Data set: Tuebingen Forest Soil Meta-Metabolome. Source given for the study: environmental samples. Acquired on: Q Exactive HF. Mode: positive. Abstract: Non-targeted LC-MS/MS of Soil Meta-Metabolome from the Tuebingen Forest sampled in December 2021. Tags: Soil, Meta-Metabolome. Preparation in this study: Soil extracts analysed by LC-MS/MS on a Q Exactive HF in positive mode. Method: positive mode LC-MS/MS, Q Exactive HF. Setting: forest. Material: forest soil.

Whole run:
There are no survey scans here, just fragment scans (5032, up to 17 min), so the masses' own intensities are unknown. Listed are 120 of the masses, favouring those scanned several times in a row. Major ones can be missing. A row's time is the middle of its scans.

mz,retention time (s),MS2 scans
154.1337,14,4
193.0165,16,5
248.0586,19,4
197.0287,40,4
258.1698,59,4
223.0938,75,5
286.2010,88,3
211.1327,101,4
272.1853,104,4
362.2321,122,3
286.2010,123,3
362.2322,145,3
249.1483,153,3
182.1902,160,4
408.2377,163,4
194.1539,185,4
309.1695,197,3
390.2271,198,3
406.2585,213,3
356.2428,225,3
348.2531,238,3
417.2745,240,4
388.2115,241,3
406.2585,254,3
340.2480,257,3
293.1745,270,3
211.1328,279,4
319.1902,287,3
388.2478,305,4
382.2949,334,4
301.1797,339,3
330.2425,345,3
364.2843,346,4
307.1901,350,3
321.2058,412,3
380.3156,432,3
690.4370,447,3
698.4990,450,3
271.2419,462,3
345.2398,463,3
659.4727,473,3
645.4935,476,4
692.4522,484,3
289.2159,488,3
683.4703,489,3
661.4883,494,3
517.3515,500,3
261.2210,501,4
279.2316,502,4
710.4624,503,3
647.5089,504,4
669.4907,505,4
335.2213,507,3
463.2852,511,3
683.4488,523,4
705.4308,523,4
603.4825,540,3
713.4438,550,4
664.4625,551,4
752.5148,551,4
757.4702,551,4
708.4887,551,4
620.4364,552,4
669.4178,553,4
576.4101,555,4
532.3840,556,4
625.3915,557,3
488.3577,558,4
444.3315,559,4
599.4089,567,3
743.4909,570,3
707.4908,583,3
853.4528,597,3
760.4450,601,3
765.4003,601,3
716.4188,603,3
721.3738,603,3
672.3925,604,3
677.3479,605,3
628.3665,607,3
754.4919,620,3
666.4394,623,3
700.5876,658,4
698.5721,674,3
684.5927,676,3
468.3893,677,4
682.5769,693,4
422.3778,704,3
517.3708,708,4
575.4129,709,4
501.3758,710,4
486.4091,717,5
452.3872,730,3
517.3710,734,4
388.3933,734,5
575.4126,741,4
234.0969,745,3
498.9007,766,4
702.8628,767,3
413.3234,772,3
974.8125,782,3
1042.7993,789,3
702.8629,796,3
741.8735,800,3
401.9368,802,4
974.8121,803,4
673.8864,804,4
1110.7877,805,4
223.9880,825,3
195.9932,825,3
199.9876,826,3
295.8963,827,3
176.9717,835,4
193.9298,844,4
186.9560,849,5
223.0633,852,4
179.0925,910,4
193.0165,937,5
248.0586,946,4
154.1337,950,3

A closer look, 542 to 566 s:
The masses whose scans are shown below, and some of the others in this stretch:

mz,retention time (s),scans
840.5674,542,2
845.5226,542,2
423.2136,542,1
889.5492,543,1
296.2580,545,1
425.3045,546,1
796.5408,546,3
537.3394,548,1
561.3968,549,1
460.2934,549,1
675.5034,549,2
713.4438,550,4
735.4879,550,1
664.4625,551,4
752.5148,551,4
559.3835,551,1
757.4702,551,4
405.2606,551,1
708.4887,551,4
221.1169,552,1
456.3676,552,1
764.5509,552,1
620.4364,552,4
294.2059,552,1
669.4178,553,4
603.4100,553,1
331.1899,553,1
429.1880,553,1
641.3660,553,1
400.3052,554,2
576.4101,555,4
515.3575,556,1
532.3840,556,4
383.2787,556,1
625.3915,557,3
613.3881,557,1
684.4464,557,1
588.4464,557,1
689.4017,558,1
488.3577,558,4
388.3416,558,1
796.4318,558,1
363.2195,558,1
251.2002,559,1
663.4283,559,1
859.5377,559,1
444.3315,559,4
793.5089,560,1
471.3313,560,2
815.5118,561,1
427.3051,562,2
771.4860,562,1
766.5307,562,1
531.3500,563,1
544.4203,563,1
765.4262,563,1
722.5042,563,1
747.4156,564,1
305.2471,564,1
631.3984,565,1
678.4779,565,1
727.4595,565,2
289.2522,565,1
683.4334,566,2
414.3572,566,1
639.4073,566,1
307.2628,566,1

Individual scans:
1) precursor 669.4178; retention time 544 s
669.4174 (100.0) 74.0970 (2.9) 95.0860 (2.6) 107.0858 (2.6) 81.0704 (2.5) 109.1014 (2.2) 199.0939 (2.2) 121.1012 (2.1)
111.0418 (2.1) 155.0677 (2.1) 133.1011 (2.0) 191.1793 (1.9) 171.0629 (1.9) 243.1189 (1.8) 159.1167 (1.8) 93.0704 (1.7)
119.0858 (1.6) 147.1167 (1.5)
Likely formula C34H62O11 ([M+Na]+, ion C34H62NaO11+). This ion alone may not settle the call. (p = 0.88).
Fragment ions:
m/z 81.0704 C6H9+
m/z 93.0704 C7H9+
m/z 95.0860 C7H11+
m/z 107.0858 C8H11+
m/z 109.1014 C8H13+
m/z 111.0418 C4H8NaO2+
m/z 119.0858 C9H11+
m/z 155.0677 C6H12NaO3+
m/z 171.0629 C6H12NaO4+
m/z 191.1793 C14H23+
m/z 199.0939 C8H16NaO4+
m/z 669.4174 C34H62NaO11+ (precursor)

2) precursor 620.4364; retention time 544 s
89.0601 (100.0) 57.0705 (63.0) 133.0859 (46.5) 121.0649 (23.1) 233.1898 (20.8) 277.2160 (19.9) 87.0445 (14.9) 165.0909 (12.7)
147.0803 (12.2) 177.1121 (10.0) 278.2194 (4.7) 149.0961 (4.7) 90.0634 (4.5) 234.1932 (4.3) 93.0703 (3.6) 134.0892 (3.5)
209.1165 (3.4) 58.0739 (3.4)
Likely formula C32H58O10 ([M+NH4]+, ion C32H62NO10+). (p = 0.97).
Possible structures for C32H58O10 [M+NH4]+ (probability):
Igepal CA, CC(C)(C)CC(C)(C)c1ccc(OCCOCCOCCOCCOCCOCCOCCOCCOCCO)cc1 (48%)
CCCCCCCCc1ccc(OCCOCCOCCOCCOCCOCCOCCOCCOCCO)cc1 (10%)
something else (42%)
Fragment ions:
m/z 57.0705 C4H9+
m/z 87.0445 C4H7O2+
m/z 89.0601 C4H9O2+
m/z 121.0649 C8H9O+
m/z 165.0909 C10H13O2+
m/z 177.1121 C8H17O4+
m/z 233.1898 C16H25O+
m/z 277.2160 C18H29O2+

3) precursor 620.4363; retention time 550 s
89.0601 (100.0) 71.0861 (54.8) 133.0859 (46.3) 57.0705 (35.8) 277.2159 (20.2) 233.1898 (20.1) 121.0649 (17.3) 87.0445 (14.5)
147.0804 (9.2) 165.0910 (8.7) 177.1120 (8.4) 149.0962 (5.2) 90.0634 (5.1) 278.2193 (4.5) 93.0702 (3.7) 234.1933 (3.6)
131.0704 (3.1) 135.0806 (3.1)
Level 3: related to the [M+NH4]+ ion of Nonoxynol-9, CCCCCCCCCc1ccc(OCCOCCOCCOCCOCCOCCOCCOCCOCCO)cc1, with -CH2 (-14.0157 Da). 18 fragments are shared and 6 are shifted. Likely C32H58O10, observed as [M+NH4]+. Suggests one CH2 fewer (demethylated form or lower homolog). The scaffold is a hypothesis.
Fragment ions:
m/z 57.0705 C4H9+
m/z 71.0861 C5H11+
m/z 87.0445 C4H7O2+
m/z 89.0601 C4H9O2+
m/z 93.0702 C7H9+
m/z 121.0649 C8H9O+
m/z 131.0704 C6H11O3+
m/z 135.0806 C9H11O+
m/z 165.0910 C10H13O2+
m/z 177.1120 C8H17O4+
m/z 233.1898 C16H25O+
m/z 277.2159 C18H29O2+

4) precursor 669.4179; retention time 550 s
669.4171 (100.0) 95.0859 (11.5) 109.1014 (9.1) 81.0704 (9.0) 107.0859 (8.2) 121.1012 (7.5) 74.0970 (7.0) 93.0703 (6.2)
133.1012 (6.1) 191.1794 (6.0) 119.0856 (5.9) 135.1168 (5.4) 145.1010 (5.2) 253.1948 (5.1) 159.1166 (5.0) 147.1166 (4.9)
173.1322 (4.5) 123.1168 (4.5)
Likely formula C34H62O11 ([M+Na]+, ion C34H62NaO11+). This ion alone may not settle the call. (p = 0.91).
Fragment ions:
m/z 81.0704 C6H9+
m/z 93.0703 C7H9+
m/z 95.0859 C7H11+
m/z 107.0859 C8H11+
m/z 109.1014 C8H13+
m/z 119.0856 C9H11+
m/z 191.1794 C14H23+
m/z 253.1948 C19H25+
m/z 669.4171 C34H62NaO11+ (precursor)

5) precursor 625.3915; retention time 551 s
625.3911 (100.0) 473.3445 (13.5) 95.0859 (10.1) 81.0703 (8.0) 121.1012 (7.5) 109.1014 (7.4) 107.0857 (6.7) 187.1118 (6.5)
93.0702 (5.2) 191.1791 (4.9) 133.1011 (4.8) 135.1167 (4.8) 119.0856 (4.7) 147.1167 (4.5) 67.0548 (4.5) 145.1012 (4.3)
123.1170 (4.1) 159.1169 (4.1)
Elutes with scan 2, and together they fit one molecule, C32H58O10, as [M+NH4]+ there and [M+Na]+ here. The ion is then C32H58NaO10+.
Fragment ions:
m/z 67.0548 C5H7+
m/z 81.0703 C6H9+
m/z 93.0702 C7H9+
m/z 95.0859 C7H11+
m/z 107.0857 C8H11+
m/z 109.1014 C8H13+
m/z 119.0856 C9H11+
m/z 187.1118 C13H15O+
m/z 191.1791 C14H23+
m/z 473.3445 C24H50NaO7+ (C8H8O3 lost)
m/z 625.3911 C32H58NaO10+ (precursor)

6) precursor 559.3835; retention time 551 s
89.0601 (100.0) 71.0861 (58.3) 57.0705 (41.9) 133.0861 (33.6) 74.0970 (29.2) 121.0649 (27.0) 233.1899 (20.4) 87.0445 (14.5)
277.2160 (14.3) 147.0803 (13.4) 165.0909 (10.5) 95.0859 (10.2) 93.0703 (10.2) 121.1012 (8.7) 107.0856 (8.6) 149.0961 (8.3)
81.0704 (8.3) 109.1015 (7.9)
[M+H]+ of C30H54O9; best candidate, uncertain: Anapoe-X-114, CC(C)(C)CC(C)(C)c1ccc(OCCOCCOCCOCCOCCOCCOCCOCCO)cc1. (p = 0.65). Likely class: Benzene and substituted derivatives.
Possible structures for C30H54O9 [M+H]+ (probability):
Anapoe-X-114, CC(C)(C)CC(C)(C)c1ccc(OCCOCCOCCOCCOCCOCCOCCOCCO)cc1 (65%)
something else (35%)
Fragment ions:
m/z 57.0705 C4H9+
m/z 71.0861 C5H11+
m/z 81.0704 C6H9+
m/z 87.0445 C4H7O2+
m/z 89.0601 C4H9O2+
m/z 93.0703 C7H9+
m/z 95.0859 C7H11+
m/z 107.0856 C8H11+
m/z 109.1015 C8H13+
m/z 121.0649 C8H9O+
m/z 165.0909 C10H13O2+
m/z 233.1899 C16H25O+
m/z 277.2160 C18H29O2+

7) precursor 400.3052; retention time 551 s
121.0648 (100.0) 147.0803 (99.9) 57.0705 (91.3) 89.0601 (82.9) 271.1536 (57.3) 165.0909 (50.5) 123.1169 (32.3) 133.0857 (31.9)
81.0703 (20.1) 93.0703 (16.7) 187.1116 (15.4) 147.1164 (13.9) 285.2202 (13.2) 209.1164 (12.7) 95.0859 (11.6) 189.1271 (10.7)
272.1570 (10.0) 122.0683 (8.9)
[M+NH4]+ of C22H38O5; best candidate, uncertain: Triton X-45(n=4), CC(C)(C)CC(C)(C)c1ccc(OCCOCCOCCOCCO)cc1. (p = 0.69). Likely class: Benzene and substituted derivatives.
Possible structures for C22H38O5 [M+NH4]+ (probability):
Triton X-45(n=4), CC(C)(C)CC(C)(C)c1ccc(OCCOCCOCCOCCO)cc1 (69%)
something else (31%)
Fragment ions:
m/z 57.0705 C4H9+
m/z 81.0703 C6H9+
m/z 93.0703 C7H9+
m/z 95.0859 C7H11+
m/z 121.0648 C8H9O+
m/z 165.0909 C10H13O2+
m/z 187.1116 C13H15O+
m/z 189.1271 C13H17O+
m/z 271.1536 C14H23O5+ (C8H19N lost)

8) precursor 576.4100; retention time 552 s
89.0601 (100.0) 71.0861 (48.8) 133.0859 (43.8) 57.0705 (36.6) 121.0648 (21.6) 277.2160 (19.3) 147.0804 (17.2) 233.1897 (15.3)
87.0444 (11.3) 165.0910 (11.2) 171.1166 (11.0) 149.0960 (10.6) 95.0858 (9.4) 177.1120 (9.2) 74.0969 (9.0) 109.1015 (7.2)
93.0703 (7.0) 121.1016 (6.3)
Comes out with scan 6, and together they fit one molecule, C30H54O9, as [M+H]+ there and [M+NH4]+ here. The ion is then C30H58NO9+.
Fragment ions:
m/z 57.0705 C4H9+
m/z 71.0861 C5H11+
m/z 87.0444 C4H7O2+
m/z 89.0601 C4H9O2+
m/z 93.0703 C7H9+
m/z 95.0858 C7H11+
m/z 109.1015 C8H13+
m/z 121.0648 C8H9O+
m/z 165.0910 C10H13O2+
m/z 177.1120 C8H17O4+
m/z 233.1897 C16H25O+
m/z 277.2160 C18H29O2+

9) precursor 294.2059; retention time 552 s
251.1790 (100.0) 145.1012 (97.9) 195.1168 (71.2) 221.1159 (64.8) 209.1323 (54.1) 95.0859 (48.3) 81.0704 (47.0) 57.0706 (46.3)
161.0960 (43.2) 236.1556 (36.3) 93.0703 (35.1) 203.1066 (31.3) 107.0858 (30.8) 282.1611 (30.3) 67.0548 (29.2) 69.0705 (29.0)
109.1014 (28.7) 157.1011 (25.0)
Likely formula C17H24O3 ([M+NH4]+, ion C17H28NO3+). (p = 0.85).
Fragment ions:
m/z 57.0706 C4H9+
m/z 67.0548 C5H7+
m/z 69.0705 C5H9+
m/z 81.0704 C6H9+
m/z 93.0703 C7H9+
m/z 95.0859 C7H11+ (C10H17NO3 lost)
m/z 107.0858 C8H11+ (C9H17NO3 lost)
m/z 109.1014 C8H13+ (C9H15NO3 lost)
m/z 161.0960 C11H13O+ (C6H15NO2 lost)
m/z 195.1168 C15H15+
m/z 209.1323 C16H17+

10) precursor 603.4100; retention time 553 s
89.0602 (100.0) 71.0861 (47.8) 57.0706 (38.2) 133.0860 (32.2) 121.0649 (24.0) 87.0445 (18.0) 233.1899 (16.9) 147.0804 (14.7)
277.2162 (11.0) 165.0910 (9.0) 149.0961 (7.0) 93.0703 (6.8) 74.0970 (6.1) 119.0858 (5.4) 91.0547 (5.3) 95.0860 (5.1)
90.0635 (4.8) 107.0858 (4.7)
Elutes with scan 2, and the two masses fit one molecule, C32H58O10, as [M+NH4]+ there and [M+H]+ here. [M+H]+ of C32H58O10; best candidate, uncertain: Igepal CA, CC(C)(C)CC(C)(C)c1ccc(OCCOCCOCCOCCOCCOCCOCCOCCOCCO)cc1. (p = 0.54). Likely class: Benzene and substituted derivatives.
Possible structures for C32H58O10 [M+H]+ (probability):
Igepal CA, CC(C)(C)CC(C)(C)c1ccc(OCCOCCOCCOCCOCCOCCOCCOCCOCCO)cc1 (54%)
something else (46%)
Fragment ions:
m/z 57.0706 C4H9+
m/z 71.0861 C5H11+
m/z 87.0445 C4H7O2+
m/z 89.0602 C4H9O2+
m/z 91.0547 C7H7+
m/z 93.0703 C7H9+
m/z 95.0860 C7H11+
m/z 107.0858 C8H11+
m/z 119.0858 C9H11+
m/z 121.0649 C8H9O+
m/z 165.0910 C10H13O2+
m/z 233.1899 C16H25O+
m/z 277.2162 C18H29O2+

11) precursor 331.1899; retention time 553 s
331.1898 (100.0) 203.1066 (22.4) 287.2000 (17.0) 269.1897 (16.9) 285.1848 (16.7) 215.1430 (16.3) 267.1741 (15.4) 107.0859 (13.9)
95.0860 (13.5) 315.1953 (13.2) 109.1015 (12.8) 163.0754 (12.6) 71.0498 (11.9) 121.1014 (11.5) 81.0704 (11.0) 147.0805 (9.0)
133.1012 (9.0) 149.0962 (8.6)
The ion is C20H27O4+. (p = 1.00).
Fragment ions:
m/z 71.0498 C4H7O+
m/z 81.0704 C6H9+
m/z 95.0860 C7H11+
m/z 107.0859 C8H11+
m/z 109.1015 C8H13+
m/z 163.0754 C10H11O2+ (C10H16O2 lost)
m/z 203.1066 C13H15O2+ (C7H12O2 lost)
m/z 215.1430 C15H19O+ (C5H8O3 lost)
m/z 267.1741 C19H23O+ (CH2O2 + H2O lost)
m/z 269.1897 C19H25O+ (CH2O3 lost)
m/z 285.1848 C19H25O2+ (CH2O2 lost)
m/z 287.2000 C19H27O2+ (CO2 lost)
m/z 331.1898 C20H27O4+ (precursor)

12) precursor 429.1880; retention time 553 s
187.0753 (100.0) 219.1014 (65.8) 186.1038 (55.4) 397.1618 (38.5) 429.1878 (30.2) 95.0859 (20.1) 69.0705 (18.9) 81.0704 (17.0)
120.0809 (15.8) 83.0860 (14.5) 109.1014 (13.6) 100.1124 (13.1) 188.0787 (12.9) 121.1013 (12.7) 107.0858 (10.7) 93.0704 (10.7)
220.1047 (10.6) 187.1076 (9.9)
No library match. No formula scored well. Precursor loses CH4O to 397.1618. Fragments with one fitting formula: 120.0809 C8H10N+, 109.1014 C8H13+, 107.0858 C8H11+, 100.1124 C6H14N+, 95.0859 C7H11+, 93.0704 C7H9+, 83.0860 C6H11+, 81.0704 C6H9+.

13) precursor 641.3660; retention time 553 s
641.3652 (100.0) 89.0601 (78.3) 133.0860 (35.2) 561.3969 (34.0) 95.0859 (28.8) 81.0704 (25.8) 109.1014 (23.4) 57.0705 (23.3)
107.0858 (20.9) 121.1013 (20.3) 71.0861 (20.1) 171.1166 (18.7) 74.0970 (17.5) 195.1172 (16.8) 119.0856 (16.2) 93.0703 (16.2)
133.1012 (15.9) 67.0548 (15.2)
Elutes with scan 10, and together they fit one molecule, C32H58O10, as [M+H]+ there and [M+K]+ here. The ion is then C32H58KO10+.
Fragment ions:
m/z 57.0705 C4H9+
m/z 67.0548 C5H7+
m/z 71.0861 C5H11+
m/z 81.0704 C6H9+
m/z 89.0601 C4H9O2+
m/z 93.0703 C7H9+
m/z 95.0859 C7H11+
m/z 107.0858 C8H11+
m/z 109.1014 C8H13+
m/z 119.0856 C9H11+
m/z 195.1172 C15H15+
m/z 641.3652 C32H58KO10+ (precursor)

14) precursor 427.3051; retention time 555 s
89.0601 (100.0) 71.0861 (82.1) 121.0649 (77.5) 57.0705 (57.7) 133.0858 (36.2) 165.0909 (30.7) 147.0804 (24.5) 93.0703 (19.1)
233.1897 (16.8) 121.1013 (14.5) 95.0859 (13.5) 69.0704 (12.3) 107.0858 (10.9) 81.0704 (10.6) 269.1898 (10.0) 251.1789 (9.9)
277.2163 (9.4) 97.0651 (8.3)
[M+H]+ of C24H42O6; best candidate, uncertain: CC(C)(C)CC(C)(C)c1ccc(OCCOCCOCCOCCOCCO)cc1. (p = 0.55).
Possible structures for C24H42O6 [M+H]+ (probability):
CC(C)(C)CC(C)(C)c1ccc(OCCOCCOCCOCCOCCO)cc1 (55%)
CCCCCC(C)(C)c1ccc(OCCOCCOCCOCCOCCO)cc1 (3%)
something else (42%)
Fragment ions:
m/z 57.0705 C4H9+
m/z 69.0704 C5H9+
m/z 71.0861 C5H11+
m/z 81.0704 C6H9+
m/z 93.0703 C7H9+
m/z 95.0859 C7H11+
m/z 97.0651 C6H9O+
m/z 107.0858 C8H11+
m/z 121.0649 C8H9O+
m/z 165.0909 C10H13O2+
m/z 233.1897 C16H25O+ (C8H18O5 lost)
m/z 277.2163 C18H29O2+ (C6H14O4 lost)

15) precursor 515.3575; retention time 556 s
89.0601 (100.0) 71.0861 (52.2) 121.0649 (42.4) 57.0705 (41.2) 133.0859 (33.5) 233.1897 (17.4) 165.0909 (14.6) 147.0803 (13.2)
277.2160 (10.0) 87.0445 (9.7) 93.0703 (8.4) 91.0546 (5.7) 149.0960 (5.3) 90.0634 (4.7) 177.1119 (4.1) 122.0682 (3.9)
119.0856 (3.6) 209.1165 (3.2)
[M+H]+ of C28H50O8, probably CC(C)(C)CC(C)(C)c1ccc(OCCOCCOCCOCCOCCOCCOCCO)cc1. (p = 0.70). Likely class: Benzene and substituted derivatives.
Possible structures for C28H50O8 [M+H]+ (probability):
CC(C)(C)CC(C)(C)c1ccc(OCCOCCOCCOCCOCCOCCOCCO)cc1 (70%)
something else (30%)
Fragment ions:
m/z 57.0705 C4H9+
m/z 71.0861 C5H11+
m/z 87.0445 C4H7O2+
m/z 91.0546 C7H7+
m/z 93.0703 C7H9+
m/z 121.0649 C8H9O+
m/z 165.0909 C10H13O2+
m/z 233.1897 C16H25O+
m/z 277.2160 C18H29O2+

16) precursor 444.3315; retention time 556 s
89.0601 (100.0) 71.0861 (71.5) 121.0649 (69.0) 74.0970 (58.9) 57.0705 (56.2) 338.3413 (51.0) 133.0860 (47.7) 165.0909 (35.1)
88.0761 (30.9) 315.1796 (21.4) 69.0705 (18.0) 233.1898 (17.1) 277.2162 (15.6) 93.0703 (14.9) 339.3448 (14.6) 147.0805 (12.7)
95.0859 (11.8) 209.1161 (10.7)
Comes out with scan 14, and the two masses fit one molecule, C24H42O6, as [M+H]+ there and [M+NH4]+ here. So this ion is probably C24H46NO6+.
Fragment ions:
m/z 57.0705 C4H9+
m/z 69.0705 C5H9+
m/z 71.0861 C5H11+
m/z 93.0703 C7H9+
m/z 95.0859 C7H11+
m/z 121.0649 C8H9O+
m/z 165.0909 C10H13O2+
m/z 233.1898 C16H25O+
m/z 338.3413 C22H44NO+ (C2H2O5 lost)

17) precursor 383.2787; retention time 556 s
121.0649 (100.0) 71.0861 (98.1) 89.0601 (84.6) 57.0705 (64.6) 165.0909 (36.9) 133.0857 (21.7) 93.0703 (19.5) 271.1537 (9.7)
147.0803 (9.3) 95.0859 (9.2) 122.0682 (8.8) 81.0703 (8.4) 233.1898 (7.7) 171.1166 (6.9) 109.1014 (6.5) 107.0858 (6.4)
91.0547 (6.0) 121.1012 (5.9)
Elutes with scan 7, and together they fit one molecule, C22H38O5, as [M+NH4]+ there and [M+H]+ here. Tentatively Triton X-45(n=4), CC(C)(C)CC(C)(C)c1ccc(OCCOCCOCCOCCO)cc1 or a related isomer (C22H38O5, [M+H]+). (p = 0.50).
Possible structures for C22H38O5 [M+H]+ (probability):
Triton X-45(n=4), CC(C)(C)CC(C)(C)c1ccc(OCCOCCOCCOCCO)cc1 (20%)
2-[2-[2-[2-(4-octylphenoxy)ethoxy]ethoxy]ethoxy]ethanol, CCCCCCCCc1ccc(OCCOCCOCCOCCO)cc1 (8%)
something else (72%)
Fragment ions:
m/z 57.0705 C4H9+
m/z 71.0861 C5H11+
m/z 81.0703 C6H9+
m/z 91.0547 C7H7+
m/z 93.0703 C7H9+
m/z 95.0859 C7H11+
m/z 107.0858 C8H11+
m/z 109.1014 C8H13+
m/z 121.0649 C8H9O+
m/z 165.0909 C10H13O2+
m/z 233.1898 C16H25O+ (C6H14O4 lost)
m/z 271.1537 C14H23O5+ (C8H16 lost)

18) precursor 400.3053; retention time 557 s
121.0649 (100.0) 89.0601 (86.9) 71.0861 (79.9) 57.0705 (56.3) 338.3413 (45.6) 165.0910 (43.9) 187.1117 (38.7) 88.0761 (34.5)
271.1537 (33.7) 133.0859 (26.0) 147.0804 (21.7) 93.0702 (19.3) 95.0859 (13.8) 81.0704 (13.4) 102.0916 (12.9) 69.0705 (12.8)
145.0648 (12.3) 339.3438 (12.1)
The ion is C22H42NO5+. (p = 1.00).
Fragment ions:
m/z 57.0705 C4H9+
m/z 69.0705 C5H9+
m/z 71.0861 C5H11+
m/z 81.0704 C6H9+
m/z 93.0702 C7H9+
m/z 95.0859 C7H11+
m/z 121.0649 C8H9O+
m/z 145.0648 C10H9O+
m/z 165.0910 C10H13O2+
m/z 187.1117 C13H15O+
m/z 271.1537 C14H23O5+ (C8H19N lost)

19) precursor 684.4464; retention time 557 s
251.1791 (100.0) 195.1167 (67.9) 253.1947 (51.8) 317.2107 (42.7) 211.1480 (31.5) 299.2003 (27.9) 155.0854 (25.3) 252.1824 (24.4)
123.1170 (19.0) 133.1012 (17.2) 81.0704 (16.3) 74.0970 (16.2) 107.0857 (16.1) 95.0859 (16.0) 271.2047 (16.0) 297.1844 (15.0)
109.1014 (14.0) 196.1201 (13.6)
Best ion formula, uncertain: C40H62NO8+. (p = 0.63).
Fragment ions:
m/z 81.0704 C6H9+
m/z 95.0859 C7H11+
m/z 107.0857 C8H11+
m/z 109.1014 C8H13+
m/z 155.0854 C12H11+
m/z 195.1167 C15H15+
m/z 211.1480 C16H19+
m/z 251.1791 C19H23+
m/z 253.1947 C19H25+
m/z 297.1844 C20H25O2+
m/z 299.2003 C20H27O2+
m/z 317.2107 C20H29O3+

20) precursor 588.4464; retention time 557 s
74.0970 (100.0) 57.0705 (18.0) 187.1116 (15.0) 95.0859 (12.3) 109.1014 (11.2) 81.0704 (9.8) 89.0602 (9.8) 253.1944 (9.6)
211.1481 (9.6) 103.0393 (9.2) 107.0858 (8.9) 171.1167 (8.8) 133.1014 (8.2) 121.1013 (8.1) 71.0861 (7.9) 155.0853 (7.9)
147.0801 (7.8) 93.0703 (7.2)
Best ion formula, uncertain: C32H62NO8+. The call may need more than this one scan. (p = 0.75).
Fragment ions:
m/z 57.0705 C4H9+
m/z 71.0861 C5H11+
m/z 81.0704 C6H9+
m/z 93.0703 C7H9+
m/z 95.0859 C7H11+
m/z 103.0393 C4H7O3+
m/z 107.0858 C8H11+
m/z 109.1014 C8H13+
m/z 155.0853 C12H11+
m/z 187.1116 C13H15O+
m/z 211.1481 C16H19+
m/z 253.1944 C19H25+

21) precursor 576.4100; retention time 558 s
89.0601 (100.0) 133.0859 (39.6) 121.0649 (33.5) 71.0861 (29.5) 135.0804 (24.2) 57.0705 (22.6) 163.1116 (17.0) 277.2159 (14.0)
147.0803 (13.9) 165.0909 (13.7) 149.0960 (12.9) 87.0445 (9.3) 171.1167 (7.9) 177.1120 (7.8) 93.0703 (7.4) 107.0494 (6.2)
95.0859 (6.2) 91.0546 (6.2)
Comes out with scan 6, and the two masses fit one molecule, C30H54O9, as [M+H]+ there and [M+NH4]+ here. So this ion is probably C30H58NO9+.
Fragment ions:
m/z 57.0705 C4H9+
m/z 71.0861 C5H11+
m/z 87.0445 C4H7O2+
m/z 89.0601 C4H9O2+
m/z 91.0546 C7H7+
m/z 93.0703 C7H9+
m/z 95.0859 C7H11+
m/z 107.0494 C7H7O+
m/z 121.0649 C8H9O+
m/z 135.0804 C9H11O+
m/z 163.1116 C11H15O+
m/z 165.0909 C10H13O2+
m/z 177.1120 C8H17O4+
m/z 277.2159 C18H29O2+

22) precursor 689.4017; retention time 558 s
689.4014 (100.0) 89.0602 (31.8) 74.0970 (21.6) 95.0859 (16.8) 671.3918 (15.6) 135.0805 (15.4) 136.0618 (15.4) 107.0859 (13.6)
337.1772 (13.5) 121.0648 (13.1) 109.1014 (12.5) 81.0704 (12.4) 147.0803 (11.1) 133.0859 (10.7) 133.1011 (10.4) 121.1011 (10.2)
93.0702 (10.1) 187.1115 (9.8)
Likely formula C40H58O8 ([M+Na]+, ion C40H58NaO8+). A better scan would help confirm this. (p = 0.87).
Fragment ions:
m/z 81.0704 C6H9+
m/z 93.0702 C7H9+
m/z 95.0859 C7H11+
m/z 107.0859 C8H11+
m/z 109.1014 C8H13+
m/z 121.0648 C8H9O+
m/z 135.0805 C9H11O+
m/z 187.1115 C13H15O+
m/z 337.1772 C20H26NaO3+
m/z 671.3918 C40H56NaO7+ (H2O lost)
m/z 689.4014 C40H58NaO8+ (precursor)

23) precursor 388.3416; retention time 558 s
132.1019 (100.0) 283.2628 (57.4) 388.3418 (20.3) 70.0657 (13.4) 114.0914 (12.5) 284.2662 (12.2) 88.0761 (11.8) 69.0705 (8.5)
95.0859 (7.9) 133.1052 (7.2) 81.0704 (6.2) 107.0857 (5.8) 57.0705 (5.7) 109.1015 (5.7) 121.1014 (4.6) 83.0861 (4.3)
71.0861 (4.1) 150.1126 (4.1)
Tentatively 2-[bis(2-hydroxyethyl)amino]ethyl hexadecanoate, CCCCCCCCCCCCCCCC(=O)OCCN(CCO)CCO or a related isomer (C22H45NO4, [M+H]+). (p = 0.67). Likely class: Fatty Acyls.
Fragment ions:
m/z 57.0705 C4H9+
m/z 69.0705 C5H9+
m/z 70.0657 C4H8N+
m/z 71.0861 C5H11+
m/z 81.0704 C6H9+
m/z 83.0861 C6H11+
m/z 88.0761 C4H10NO+
m/z 95.0859 C7H11+
m/z 107.0857 C8H11+
m/z 109.1015 C8H13+
m/z 114.0914 C6H12NO+
m/z 132.1019 C6H14NO2+
m/z 150.1126 C6H16NO3+
m/z 283.2628 C18H35O2+ (C4H11NO2 lost)
m/z 388.3418 C22H46NO4+ (precursor)

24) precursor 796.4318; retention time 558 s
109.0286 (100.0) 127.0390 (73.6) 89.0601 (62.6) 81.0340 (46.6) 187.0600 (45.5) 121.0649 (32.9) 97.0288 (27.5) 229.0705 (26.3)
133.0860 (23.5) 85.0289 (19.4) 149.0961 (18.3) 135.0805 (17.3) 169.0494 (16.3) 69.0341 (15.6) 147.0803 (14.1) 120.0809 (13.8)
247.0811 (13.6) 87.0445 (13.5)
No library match. No formula scored well. Fragments with one fitting formula: 135.0805 C9H11O+, 127.0390 C6H7O3+, 121.0649 C8H9O+, 120.0809 C8H10N+, 109.0286 C6H5O2+, 97.0288 C5H5O2+, 89.0601 C4H9O2+, 87.0445 C4H7O2+, 85.0289 C4H5O2+, 81.0340 C5H5O+.

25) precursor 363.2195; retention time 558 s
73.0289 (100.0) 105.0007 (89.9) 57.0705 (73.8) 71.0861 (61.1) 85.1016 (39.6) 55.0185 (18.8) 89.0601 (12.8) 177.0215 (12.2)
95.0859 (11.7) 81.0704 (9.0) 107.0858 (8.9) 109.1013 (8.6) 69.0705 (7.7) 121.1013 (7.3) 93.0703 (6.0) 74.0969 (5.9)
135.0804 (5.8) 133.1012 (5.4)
Best ion formula, uncertain: C18H35O5S+. (p = 0.80).
Possible structures for C18H34O5S [M+H]+ (probability):
CCCCCCCCCCCCOC(=O)CCS(=O)CCC(=O)O (in silico) (17%)
something else (83%)
Fragment ions:
m/z 55.0185 C3H3O+
m/z 57.0705 C4H9+
m/z 69.0705 C5H9+
m/z 71.0861 C5H11+
m/z 73.0289 C3H5O2+
m/z 81.0704 C6H9+
m/z 85.1016 C6H13+
m/z 93.0703 C7H9+
m/z 95.0859 C7H11+
m/z 105.0007 C3H5O2S+
m/z 107.0858 C8H11+
m/z 109.1013 C8H13+
m/z 135.0804 C9H11O+
m/z 177.0215 C6H9O4S+ (C12H26O lost)

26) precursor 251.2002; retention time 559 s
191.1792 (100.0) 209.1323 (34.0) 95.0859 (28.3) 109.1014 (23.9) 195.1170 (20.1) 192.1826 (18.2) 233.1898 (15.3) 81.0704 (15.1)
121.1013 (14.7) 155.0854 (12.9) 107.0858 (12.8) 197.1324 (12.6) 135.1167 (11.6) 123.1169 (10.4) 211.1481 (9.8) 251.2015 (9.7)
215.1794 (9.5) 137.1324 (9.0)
Likely formula C16H26O2 ([M+H]+, ion C16H27O2+). (p = 0.74).
Possible structures for C16H26O2 [M+H]+ (probability):
Sclareolide, CC1(C)CCCC2(C)C1CCC1(C)OC(=O)CC12 (12%)
CC1CCC2C(C)(C)CCCC23OC(=O)CC13C (7%)
CC1CCC2C(C)(C)CCCC23CC(=O)OC13C (5%)
CC1CC2C(C)(C)CCCC2(C)C2CC(=O)OC12 (4%)
something else (72%)
Fragment ions:
m/z 81.0704 C6H9+ (C10H18O2 lost)
m/z 95.0859 C7H11+ (C9H16O2 lost)
m/z 107.0858 C8H11+ (C8H16O2 lost)
m/z 109.1014 C8H13+ (C8H14O2 lost)
m/z 137.1324 C10H17+ (C6H10O2 lost)
m/z 191.1792 C14H23+ (C2H4O2 lost)
m/z 215.1794 C16H23+ (2 H2O lost)
m/z 233.1898 C16H25O+ (H2O lost)
m/z 251.2015 C16H27O2+ (precursor)

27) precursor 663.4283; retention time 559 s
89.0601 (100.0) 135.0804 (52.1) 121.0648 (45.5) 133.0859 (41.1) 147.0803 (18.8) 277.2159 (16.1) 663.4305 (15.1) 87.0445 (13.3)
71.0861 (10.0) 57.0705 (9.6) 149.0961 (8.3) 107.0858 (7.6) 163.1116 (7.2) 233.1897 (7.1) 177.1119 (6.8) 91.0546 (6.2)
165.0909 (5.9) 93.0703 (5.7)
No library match. No formula scored well. Fragments with one fitting formula: 163.1116 C11H15O+, 135.0804 C9H11O+, 121.0648 C8H9O+, 107.0858 C8H11+, 93.0703 C7H9+, 91.0546 C7H7+, 89.0601 C4H9O2+, 87.0445 C4H7O2+, 71.0861 C5H11+.

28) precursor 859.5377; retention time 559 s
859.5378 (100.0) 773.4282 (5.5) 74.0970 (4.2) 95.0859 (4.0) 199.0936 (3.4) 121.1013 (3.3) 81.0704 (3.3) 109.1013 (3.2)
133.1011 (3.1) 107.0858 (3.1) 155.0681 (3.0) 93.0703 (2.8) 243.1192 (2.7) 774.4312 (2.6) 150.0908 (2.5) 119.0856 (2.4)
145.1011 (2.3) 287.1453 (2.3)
Tentatively CCCCCCCCCc1ccc(OCCOCCOCCOCCOCCOCCOCCOCCOCCOCCOCCOCCOCCOCCO)cc1 or a related isomer (C43H80O15, [M+Na]+). This ion alone may not settle the call. (p = 0.51).
Fragment ions:
m/z 81.0704 C6H9+
m/z 93.0703 C7H9+
m/z 95.0859 C7H11+
m/z 107.0858 C8H11+
m/z 109.1013 C8H13+
m/z 119.0856 C9H11+
m/z 155.0681 C6H12NaO3+
m/z 199.0936 C8H16NaO4+
m/z 773.4282 C37H66NaO15+ (C6H14 lost)
m/z 859.5378 C43H80NaO15+ (precursor)

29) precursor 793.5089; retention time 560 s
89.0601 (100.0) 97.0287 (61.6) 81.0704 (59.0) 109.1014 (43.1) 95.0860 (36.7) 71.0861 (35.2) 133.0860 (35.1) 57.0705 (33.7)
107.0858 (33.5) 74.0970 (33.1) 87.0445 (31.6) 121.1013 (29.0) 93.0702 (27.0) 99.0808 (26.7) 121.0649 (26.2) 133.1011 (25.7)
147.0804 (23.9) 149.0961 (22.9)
Best ion formula, uncertain: C44H73O12+. (p = 0.79).
Fragment ions:
m/z 57.0705 C4H9+
m/z 71.0861 C5H11+
m/z 81.0704 C6H9+
m/z 87.0445 C4H7O2+
m/z 93.0702 C7H9+
m/z 95.0860 C7H11+
m/z 97.0287 C5H5O2+
m/z 99.0808 C6H11O+
m/z 107.0858 C8H11+
m/z 109.1014 C8H13+
m/z 121.0649 C8H9O+

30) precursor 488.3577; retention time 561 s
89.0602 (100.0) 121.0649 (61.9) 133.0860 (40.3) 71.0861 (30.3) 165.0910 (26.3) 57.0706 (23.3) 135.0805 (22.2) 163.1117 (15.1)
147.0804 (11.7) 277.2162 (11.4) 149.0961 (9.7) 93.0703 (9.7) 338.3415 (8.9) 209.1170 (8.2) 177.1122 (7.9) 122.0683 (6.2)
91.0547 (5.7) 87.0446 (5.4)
Tentatively CC(C)(C)CC(C)(C)c1ccc(OCCOCCOCCOCCOCCOCCO)cc1 or a related isomer (C26H46O7, [M+NH4]+). (p = 0.50).
Possible structures for C26H46O7 [M+NH4]+ (probability):
CC(C)(C)CC(C)(C)c1ccc(OCCOCCOCCOCCOCCOCCO)cc1 (18%)
CCCCCCCCc1ccc(OCCOCCOCCOCCOCCOCCO)cc1 (6%)
something else (76%)
Fragment ions:
m/z 57.0706 C4H9+
m/z 71.0861 C5H11+
m/z 87.0446 C4H7O2+
m/z 91.0547 C7H7+
m/z 93.0703 C7H9+
m/z 121.0649 C8H9O+
m/z 135.0805 C9H11O+
m/z 163.1117 C11H15O+
m/z 165.0910 C10H13O2+
m/z 209.1170 C12H17O3+
m/z 338.3415 C22H44NO+ (C4H6O6 lost)

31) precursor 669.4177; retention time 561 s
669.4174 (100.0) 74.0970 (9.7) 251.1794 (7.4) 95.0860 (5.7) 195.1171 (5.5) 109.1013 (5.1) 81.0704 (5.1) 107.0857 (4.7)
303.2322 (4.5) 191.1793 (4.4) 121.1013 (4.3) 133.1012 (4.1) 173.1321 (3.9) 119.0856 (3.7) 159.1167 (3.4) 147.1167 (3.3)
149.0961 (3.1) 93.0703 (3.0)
Likely formula C34H62O11 ([M+Na]+, ion C34H62NaO11+). This ion alone may not settle the call. (p = 0.89).
Fragment ions:
m/z 81.0704 C6H9+
m/z 93.0703 C7H9+
m/z 95.0860 C7H11+
m/z 107.0857 C8H11+
m/z 109.1013 C8H13+
m/z 119.0856 C9H11+
m/z 191.1793 C14H23+
m/z 195.1171 C15H15+
m/z 251.1794 C19H23+
m/z 303.2322 C20H31O2+
m/z 669.4174 C34H62NaO11+ (precursor)

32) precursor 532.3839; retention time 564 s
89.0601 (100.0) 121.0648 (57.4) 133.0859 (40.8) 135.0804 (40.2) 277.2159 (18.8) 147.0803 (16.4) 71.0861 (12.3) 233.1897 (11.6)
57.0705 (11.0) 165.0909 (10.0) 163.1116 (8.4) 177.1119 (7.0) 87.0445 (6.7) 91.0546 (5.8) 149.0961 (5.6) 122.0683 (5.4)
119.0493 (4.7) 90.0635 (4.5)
Comes out with scan 15, and the two masses fit one molecule, C28H50O8, as [M+H]+ there and [M+NH4]+ here. [M+NH4]+ of C28H50O8, probably CC(C)(C)CC(C)(C)c1ccc(OCCOCCOCCOCCOCCOCCOCCO)cc1. (p = 0.75). Likely class: Benzene and substituted derivatives.
Possible structures for C28H50O8 [M+NH4]+ (probability):
CC(C)(C)CC(C)(C)c1ccc(OCCOCCOCCOCCOCCOCCOCCO)cc1 (75%)
something else (25%)
Fragment ions:
m/z 57.0705 C4H9+
m/z 71.0861 C5H11+
m/z 87.0445 C4H7O2+
m/z 91.0546 C7H7+
m/z 119.0493 C8H7O+
m/z 121.0648 C8H9O+
m/z 135.0804 C9H11O+
m/z 163.1116 C11H15O+
m/z 165.0909 C10H13O2+
m/z 233.1897 C16H25O+
m/z 277.2159 C18H29O2+

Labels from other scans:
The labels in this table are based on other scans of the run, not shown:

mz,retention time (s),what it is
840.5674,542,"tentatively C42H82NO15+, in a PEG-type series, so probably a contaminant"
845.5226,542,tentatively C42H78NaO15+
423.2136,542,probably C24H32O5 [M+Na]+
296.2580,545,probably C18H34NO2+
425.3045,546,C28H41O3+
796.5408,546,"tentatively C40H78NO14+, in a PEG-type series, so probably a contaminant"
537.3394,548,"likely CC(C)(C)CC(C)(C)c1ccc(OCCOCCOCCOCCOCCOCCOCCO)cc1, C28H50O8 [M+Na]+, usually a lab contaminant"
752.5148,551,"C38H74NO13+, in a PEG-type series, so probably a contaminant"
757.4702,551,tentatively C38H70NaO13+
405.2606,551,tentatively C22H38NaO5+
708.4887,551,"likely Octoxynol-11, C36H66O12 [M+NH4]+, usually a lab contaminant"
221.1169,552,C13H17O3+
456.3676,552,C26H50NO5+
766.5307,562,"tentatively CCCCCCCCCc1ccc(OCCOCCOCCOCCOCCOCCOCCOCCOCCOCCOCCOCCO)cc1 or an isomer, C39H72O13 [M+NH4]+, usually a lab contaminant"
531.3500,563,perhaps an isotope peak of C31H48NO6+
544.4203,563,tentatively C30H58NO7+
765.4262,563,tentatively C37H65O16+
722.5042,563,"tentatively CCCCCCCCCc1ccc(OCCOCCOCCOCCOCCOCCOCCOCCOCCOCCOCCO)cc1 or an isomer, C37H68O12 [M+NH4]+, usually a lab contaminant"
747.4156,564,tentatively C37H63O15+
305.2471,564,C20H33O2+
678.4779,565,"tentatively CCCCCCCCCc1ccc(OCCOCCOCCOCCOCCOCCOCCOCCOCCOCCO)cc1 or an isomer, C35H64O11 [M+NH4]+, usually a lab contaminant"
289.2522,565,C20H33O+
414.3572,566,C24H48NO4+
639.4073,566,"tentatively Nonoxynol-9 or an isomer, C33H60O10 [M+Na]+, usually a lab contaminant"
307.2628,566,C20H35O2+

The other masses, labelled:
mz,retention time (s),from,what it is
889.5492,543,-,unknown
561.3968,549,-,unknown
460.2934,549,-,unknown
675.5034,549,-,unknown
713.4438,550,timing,"probably [M+Na]+ of the molecule that gives 708.4887 (likely Octoxynol-11), usually a lab contaminant"
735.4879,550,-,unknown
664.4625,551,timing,probably [M+NH4]+ of the molecule that gives 669.4178 (C34H62O11)
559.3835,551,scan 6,"tentatively Anapoe-X-114, C30H54O9 [M+H]+, usually a lab contaminant"
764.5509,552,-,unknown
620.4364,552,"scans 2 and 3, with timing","probably [M+NH4]+ of the molecule that gives 603.4100 (tentatively Igepal CA), usually a lab contaminant"
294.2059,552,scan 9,probably C17H24O3 [M+NH4]+
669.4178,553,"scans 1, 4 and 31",probably C34H62O11 [M+Na]+
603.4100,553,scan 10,"tentatively Igepal CA, C32H58O10 [M+H]+, usually a lab contaminant"
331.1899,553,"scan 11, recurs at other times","C20H27O4+ (perhaps background, or a peak's tail)"
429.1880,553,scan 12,unknown
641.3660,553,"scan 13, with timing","probably [M+K]+ of the molecule that gives 603.4100 (tentatively Igepal CA), usually a lab contaminant"
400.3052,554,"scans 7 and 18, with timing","probably [M+NH4]+ of the molecule that gives 383.2787 (tentatively Triton X-45(n=4) or an isomer), usually a lab contaminant"
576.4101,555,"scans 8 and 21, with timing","probably [M+NH4]+ of the molecule that gives 559.3835 (tentatively Anapoe-X-114), usually a lab contaminant"
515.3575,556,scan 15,"likely CC(C)(C)CC(C)(C)c1ccc(OCCOCCOCCOCCOCCOCCOCCO)cc1, C28H50O8 [M+H]+, usually a lab contaminant"
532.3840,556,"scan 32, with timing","probably [M+NH4]+ of the molecule that gives 515.3575 (C28H50O8), usually a lab contaminant"
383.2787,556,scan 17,"tentatively Triton X-45(n=4) or an isomer, C22H38O5 [M+H]+, usually a lab contaminant"
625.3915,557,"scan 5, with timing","probably [M+Na]+ of the molecule that gives 603.4100 (tentatively Igepal CA), usually a lab contaminant"
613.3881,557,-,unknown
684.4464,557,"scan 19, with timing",probably [M+NH4]+ of the molecule that gives 689.4017 (C40H58O8)
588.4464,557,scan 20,tentatively C32H62NO8+
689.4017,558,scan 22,probably C40H58O8 [M+Na]+
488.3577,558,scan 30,"tentatively CC(C)(C)CC(C)(C)c1ccc(OCCOCCOCCOCCOCCOCCO)cc1 or an isomer, C26H46O7 [M+NH4]+, usually a lab contaminant"
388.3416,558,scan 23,"tentatively 2-[bis(2-hydroxyethyl)amino]ethyl hexadecanoate or an isomer, C22H45NO4 [M+H]+, usually a lab contaminant"
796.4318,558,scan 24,unknown
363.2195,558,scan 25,tentatively C18H35O5S+
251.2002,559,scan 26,probably C16H26O2 [M+H]+
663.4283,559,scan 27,unknown
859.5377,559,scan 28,"tentatively CCCCCCCCCc1ccc(OCCOCCOCCOCCOCCOCCOCCOCCOCCOCCOCCOCCOCCOCCO)cc1 or an isomer, C43H80O15 [M+Na]+, usually a lab contaminant"
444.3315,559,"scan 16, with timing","probably [M+NH4]+ of the molecule that gives 427.3051 (tentatively CC(C)(C)CC(C)(C)c1ccc(OCCOCCOCCOCCOCCO)cc1), usually a lab contaminant"
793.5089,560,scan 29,tentatively C44H73O12+
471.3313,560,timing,"probably [M+H]+ of the molecule that gives 488.3577 (C26H46O7), usually a lab contaminant"
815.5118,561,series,"likely an ethoxylated polymer, one of a series with steps of C2H4O"
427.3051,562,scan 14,"tentatively CC(C)(C)CC(C)(C)c1ccc(OCCOCCOCCOCCOCCO)cc1, C24H42O6 [M+H]+, usually a lab contaminant"
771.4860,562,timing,"probably [M+Na]+ of the molecule that gives 766.5307 (C39H72O13), usually a lab contaminant"
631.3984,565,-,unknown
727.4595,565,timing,"probably [M+Na]+ of the molecule that gives 722.5042 (C37H68O12), usually a lab contaminant"
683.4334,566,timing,"probably [M+Na]+ of the molecule that gives 678.4779 (C35H64O11), usually a lab contaminant"

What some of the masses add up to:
- At 551 s, 2 masses probably come from one molecule, tentatively Anapoe-X-114 (C30H54O9), usually a lab contaminant: 559.3835 [M+H]+ and 576.4101 [M+NH4]+.
- At 551 s, 2 masses probably come from one molecule, likely Octoxynol-11 (C36H66O12), usually a lab contaminant: 708.4887 [M+NH4]+ and 713.4438 [M+Na]+.
- At 553 s, 2 masses probably come from one molecule, C34H62O11: 669.4178 [M+Na]+ and 664.4625 [M+NH4]+.
- At 553 s, 4 masses probably come from one molecule, tentatively Igepal CA (C32H58O10), usually a lab contaminant: 603.4100 [M+H]+, 625.3915 [M+Na]+, 620.4364 [M+NH4]+ and 641.3660 [M+K]+.
- At 556 s, 2 masses probably come from one molecule, likely CC(C)(C)CC(C)(C)c1ccc(OCCOCCOCCOCCOCCOCCOCCO)cc1 (C28H50O8), usually a lab contaminant: 515.3575 [M+H]+ and 532.3840 [M+NH4]+.
- At 556 s, 2 masses probably come from one molecule, tentatively Triton X-45(n=4) or an isomer (C22H38O5), usually a lab contaminant: 383.2787 [M+H]+ and 400.3052 [M+NH4]+.
- At 558 s, 2 masses probably come from one molecule, C40H58O8: 689.4017 [M+Na]+ and 684.4464 [M+NH4]+.
- At 558 s, 2 masses probably come from one molecule, tentatively CC(C)(C)CC(C)(C)c1ccc(OCCOCCOCCOCCOCCOCCO)cc1 or an isomer (C26H46O7), usually a lab contaminant: 488.3577 [M+NH4]+ and 471.3313 [M+H]+.
- At 562 s, 2 masses probably come from one molecule, tentatively CC(C)(C)CC(C)(C)c1ccc(OCCOCCOCCOCCOCCO)cc1 (C24H42O6), usually a lab contaminant: 427.3051 [M+H]+ and 444.3315 [M+NH4]+.
- At 562 s, 2 masses probably come from one molecule, tentatively CCCCCCCCCc1ccc(OCCOCCOCCOCCOCCOCCOCCOCCOCCOCCOCCOCCO)cc1 or an isomer (C39H72O13), usually a lab contaminant: 766.5307 [M+NH4]+ and 771.4860 [M+Na]+.
- At 563 s, 2 masses probably come from one molecule, tentatively CCCCCCCCCc1ccc(OCCOCCOCCOCCOCCOCCOCCOCCOCCOCCOCCO)cc1 or an isomer (C37H68O12), usually a lab contaminant: 722.5042 [M+NH4]+ and 727.4595 [M+Na]+.
- At 565 s, 2 masses probably come from one molecule, tentatively CCCCCCCCCc1ccc(OCCOCCOCCOCCOCCOCCOCCOCCOCCOCCO)cc1 or an isomer (C35H64O11), usually a lab contaminant: 678.4779 [M+NH4]+ and 683.4334 [M+Na]+.